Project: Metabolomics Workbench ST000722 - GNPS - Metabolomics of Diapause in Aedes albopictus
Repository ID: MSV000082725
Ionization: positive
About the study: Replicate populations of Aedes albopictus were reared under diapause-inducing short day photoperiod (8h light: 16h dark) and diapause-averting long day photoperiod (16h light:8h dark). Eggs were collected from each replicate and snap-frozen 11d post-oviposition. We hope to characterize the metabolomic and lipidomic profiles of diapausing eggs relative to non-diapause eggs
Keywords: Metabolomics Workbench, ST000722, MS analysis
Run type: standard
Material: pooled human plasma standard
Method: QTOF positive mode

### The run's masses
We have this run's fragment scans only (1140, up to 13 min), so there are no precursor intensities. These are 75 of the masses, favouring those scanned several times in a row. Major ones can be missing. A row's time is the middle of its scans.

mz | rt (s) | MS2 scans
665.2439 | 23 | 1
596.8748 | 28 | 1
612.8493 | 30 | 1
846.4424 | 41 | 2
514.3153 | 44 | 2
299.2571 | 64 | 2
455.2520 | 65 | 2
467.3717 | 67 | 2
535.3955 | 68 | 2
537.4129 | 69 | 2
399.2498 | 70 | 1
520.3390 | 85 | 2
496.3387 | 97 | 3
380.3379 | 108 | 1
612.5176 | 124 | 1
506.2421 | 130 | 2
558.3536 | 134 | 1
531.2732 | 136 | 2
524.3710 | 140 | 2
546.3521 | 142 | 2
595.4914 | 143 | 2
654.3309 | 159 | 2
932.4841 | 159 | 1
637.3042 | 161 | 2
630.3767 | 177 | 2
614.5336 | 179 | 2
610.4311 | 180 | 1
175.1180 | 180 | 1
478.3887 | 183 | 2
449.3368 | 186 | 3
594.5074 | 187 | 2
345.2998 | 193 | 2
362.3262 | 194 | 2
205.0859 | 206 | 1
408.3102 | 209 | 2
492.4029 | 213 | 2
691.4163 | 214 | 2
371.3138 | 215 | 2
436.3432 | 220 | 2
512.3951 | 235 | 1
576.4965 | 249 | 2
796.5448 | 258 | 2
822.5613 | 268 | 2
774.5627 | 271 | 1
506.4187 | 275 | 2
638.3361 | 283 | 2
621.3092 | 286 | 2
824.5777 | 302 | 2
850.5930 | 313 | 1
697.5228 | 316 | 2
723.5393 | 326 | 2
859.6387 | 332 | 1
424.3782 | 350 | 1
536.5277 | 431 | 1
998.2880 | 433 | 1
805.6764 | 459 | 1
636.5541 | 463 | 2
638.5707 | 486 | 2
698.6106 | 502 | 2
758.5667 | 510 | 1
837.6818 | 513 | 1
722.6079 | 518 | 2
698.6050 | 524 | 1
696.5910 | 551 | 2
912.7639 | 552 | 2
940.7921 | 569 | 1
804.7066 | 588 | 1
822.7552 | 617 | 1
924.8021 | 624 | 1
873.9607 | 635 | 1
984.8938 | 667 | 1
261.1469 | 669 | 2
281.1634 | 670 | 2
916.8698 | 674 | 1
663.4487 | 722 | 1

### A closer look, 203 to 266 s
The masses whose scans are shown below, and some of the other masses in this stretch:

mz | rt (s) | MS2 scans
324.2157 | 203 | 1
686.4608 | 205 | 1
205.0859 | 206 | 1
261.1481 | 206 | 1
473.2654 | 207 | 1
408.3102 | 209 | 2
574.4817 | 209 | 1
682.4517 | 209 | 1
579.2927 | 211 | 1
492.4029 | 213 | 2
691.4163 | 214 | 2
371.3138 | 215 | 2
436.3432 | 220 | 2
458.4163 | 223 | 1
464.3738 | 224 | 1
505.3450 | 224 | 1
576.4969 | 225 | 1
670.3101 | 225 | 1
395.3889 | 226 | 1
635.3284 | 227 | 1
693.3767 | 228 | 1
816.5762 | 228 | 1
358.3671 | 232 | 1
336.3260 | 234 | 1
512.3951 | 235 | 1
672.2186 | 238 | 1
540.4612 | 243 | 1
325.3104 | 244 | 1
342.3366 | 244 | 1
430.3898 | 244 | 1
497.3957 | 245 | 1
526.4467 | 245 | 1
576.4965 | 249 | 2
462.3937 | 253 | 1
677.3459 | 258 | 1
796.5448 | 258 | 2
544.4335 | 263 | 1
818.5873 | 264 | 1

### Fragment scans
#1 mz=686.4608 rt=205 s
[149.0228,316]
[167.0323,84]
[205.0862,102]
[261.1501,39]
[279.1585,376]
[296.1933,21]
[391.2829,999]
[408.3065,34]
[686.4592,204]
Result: Best ion formula, uncertain: C40H64NO8+. Another ion of the same compound would help confirm this. (p = 0.77).
Peak formulas, by exact mass:
  149.0228 C8H5O3+
  205.0862 C12H13O3+
  279.1585 C16H23O4+
  391.2829 C24H39O4+
  686.4592 C40H64NO8+ (precursor)

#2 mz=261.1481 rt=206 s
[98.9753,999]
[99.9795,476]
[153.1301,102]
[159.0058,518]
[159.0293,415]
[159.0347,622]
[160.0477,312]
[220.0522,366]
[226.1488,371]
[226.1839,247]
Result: Best ion formula, uncertain: C16H21O3+. Another ion of the same compound would help confirm this.

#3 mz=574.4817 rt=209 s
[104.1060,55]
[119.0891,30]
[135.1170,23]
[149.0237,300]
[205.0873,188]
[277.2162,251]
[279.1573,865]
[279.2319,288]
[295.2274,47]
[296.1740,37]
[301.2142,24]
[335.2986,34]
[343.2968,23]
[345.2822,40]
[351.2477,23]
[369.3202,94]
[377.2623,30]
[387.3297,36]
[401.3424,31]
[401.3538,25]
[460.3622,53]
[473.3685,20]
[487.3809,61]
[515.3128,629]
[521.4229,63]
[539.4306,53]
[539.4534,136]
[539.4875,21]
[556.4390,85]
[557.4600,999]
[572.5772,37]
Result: Best ion formula, uncertain: C36H64NO4+. (p = 0.65).
Peak formulas, by exact mass:
  149.0237 C8H5O3+
  205.0873 C12H13O3+
  277.2162 C18H29O2+
  279.1573 C16H23O4+
  279.2319 C18H31O2+
  295.2274 C18H31O3+
  487.3809 C31H51O4+ (C5H13N lost)
  557.4600 C36H61O4+ (NH3 lost)

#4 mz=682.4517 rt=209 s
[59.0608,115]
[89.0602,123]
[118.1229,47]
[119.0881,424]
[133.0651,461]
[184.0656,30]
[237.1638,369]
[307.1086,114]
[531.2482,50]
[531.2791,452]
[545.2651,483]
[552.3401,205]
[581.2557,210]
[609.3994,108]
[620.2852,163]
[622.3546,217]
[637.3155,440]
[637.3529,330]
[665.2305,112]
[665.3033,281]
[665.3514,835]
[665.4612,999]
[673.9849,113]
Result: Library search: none. Formula: undetermined. Small ions: 89.0602 C4H9O2+, 59.0608 C2H7N2+.

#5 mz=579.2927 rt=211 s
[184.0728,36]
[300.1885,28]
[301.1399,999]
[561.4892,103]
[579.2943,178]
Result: Best ion formula, uncertain: C32H44NaO8+. This scan alone may not settle the call. (p = 0.90).
Peak formulas, by exact mass:
  301.1399 C16H22NaO4+
  579.2943 C32H44NaO8+ (precursor)

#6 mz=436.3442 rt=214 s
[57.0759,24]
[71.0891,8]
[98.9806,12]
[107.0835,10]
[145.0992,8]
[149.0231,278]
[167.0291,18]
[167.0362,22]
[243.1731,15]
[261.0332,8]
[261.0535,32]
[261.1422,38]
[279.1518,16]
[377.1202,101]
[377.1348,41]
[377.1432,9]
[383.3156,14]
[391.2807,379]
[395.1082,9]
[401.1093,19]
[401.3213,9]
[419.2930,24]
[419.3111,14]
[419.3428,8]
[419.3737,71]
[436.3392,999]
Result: Best ion formula, uncertain: C26H46NO4+. This scan alone may not settle the call.

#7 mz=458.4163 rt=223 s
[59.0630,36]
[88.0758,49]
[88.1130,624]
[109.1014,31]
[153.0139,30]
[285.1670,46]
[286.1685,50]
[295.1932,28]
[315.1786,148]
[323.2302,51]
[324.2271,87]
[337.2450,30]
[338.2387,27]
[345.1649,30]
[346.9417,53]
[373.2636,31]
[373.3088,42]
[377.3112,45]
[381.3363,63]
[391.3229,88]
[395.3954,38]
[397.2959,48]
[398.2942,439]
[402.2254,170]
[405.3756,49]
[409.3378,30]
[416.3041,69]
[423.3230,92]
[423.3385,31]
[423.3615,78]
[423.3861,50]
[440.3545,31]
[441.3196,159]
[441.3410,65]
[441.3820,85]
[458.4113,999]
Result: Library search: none. Formula: undetermined. Small ions: 88.1130 C5H14N+, 88.0758 C4H10NO+.

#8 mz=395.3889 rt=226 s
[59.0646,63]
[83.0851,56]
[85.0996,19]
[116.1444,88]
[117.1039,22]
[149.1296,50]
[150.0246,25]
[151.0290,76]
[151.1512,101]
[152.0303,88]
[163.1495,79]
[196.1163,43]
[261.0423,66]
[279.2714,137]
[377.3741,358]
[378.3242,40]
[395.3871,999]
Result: Ion C26H51O2+, likely [M+H]+ of C26H50O2; structure open.

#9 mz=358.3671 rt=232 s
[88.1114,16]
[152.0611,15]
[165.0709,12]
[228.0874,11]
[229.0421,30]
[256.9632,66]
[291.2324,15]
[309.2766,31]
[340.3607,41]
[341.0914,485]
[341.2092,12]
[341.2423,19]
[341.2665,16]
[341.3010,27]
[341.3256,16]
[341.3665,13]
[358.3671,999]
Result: Best ion formula, uncertain: C22H48NO2+. The call may need more than this one scan.

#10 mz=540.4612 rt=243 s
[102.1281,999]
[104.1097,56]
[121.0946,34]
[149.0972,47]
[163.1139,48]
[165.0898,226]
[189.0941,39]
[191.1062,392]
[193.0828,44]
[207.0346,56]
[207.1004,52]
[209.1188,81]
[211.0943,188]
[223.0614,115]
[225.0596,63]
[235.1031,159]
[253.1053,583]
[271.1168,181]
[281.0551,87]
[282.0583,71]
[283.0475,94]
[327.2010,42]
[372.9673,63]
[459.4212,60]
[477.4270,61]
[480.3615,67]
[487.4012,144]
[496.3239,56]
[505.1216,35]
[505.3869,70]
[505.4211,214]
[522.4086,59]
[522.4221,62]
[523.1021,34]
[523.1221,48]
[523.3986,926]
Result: Best ion formula, uncertain: C32H62NO5+.

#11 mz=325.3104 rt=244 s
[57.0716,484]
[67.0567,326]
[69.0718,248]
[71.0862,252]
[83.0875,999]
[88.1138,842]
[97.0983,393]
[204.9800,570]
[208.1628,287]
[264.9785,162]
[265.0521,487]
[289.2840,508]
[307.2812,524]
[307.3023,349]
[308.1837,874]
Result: Best ion formula, uncertain: C21H41O2+. This scan alone may not settle the call.

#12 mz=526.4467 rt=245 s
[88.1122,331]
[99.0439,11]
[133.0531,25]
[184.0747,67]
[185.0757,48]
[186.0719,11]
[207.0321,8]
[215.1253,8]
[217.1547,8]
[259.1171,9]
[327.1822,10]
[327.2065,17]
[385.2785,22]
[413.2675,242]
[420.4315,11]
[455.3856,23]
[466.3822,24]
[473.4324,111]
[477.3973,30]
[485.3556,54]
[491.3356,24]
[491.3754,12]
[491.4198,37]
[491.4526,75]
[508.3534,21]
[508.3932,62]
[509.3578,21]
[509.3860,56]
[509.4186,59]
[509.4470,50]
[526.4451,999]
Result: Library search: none. Formula: undetermined. Mass differences fit NH3 to 509.4186. Small ions: 88.1122 C5H14N+.

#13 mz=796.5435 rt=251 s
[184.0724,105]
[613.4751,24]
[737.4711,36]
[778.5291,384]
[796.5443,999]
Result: Best ion formula, uncertain: C44H79NO9P+.

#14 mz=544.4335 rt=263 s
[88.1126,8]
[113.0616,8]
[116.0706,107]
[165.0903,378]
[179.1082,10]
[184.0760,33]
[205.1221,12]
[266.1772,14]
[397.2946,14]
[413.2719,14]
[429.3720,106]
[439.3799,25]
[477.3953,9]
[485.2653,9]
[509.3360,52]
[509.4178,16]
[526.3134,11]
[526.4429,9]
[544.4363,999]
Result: Ion C34H58NO4+, likely [M+H]+ of C34H57NO4; structure open. (p = 0.84). Likely class: Prenol lipids.
Peak formulas, by exact mass:
  116.0706 C5H10NO2+
  165.0903 C10H13O2+
  184.0760 C12H10NO+
  429.3720 C29H49O2+
  439.3799 C27H51O4+
  544.4363 C34H58NO4+ (precursor)

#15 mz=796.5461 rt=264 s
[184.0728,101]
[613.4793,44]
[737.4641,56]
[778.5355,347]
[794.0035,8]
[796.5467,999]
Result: Best ion formula, uncertain: C44H79NO9P+. (p = 0.58).
Peak formulas, by exact mass:
  184.0728 C5H15NO4P+
  778.5355 C44H77NO8P+ (H2O lost)
  796.5467 C44H79NO9P+ (precursor)

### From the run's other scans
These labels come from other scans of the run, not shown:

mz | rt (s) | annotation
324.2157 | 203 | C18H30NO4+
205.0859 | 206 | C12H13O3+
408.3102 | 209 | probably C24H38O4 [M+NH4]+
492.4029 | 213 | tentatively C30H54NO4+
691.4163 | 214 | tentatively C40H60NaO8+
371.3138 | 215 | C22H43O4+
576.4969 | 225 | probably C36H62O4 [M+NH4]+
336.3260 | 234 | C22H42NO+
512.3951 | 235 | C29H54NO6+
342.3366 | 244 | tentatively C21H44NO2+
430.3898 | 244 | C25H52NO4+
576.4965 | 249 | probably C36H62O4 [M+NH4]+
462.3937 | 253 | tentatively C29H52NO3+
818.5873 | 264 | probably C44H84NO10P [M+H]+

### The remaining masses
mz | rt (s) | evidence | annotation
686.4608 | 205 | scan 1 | tentatively C40H64NO8+
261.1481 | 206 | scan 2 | tentatively C16H21O3+
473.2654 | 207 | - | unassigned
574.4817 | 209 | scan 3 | tentatively C36H64NO4+
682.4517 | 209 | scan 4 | unassigned
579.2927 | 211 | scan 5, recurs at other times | tentatively C32H44NaO8+ (perhaps background, or a peak's tail)
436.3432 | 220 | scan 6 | tentatively C26H46NO4+
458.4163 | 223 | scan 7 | unassigned
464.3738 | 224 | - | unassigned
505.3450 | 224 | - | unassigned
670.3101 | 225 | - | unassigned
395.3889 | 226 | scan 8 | probably C26H50O2 [M+H]+
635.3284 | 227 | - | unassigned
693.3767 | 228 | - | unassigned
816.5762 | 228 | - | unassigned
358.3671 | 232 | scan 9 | tentatively C22H48NO2+
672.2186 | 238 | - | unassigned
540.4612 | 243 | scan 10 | tentatively C32H62NO5+
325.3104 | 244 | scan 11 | tentatively C21H41O2+
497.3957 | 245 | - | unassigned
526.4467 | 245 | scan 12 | unassigned
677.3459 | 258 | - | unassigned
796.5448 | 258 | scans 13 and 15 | tentatively C44H79NO9P+
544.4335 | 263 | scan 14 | probably C34H57NO4 [M+H]+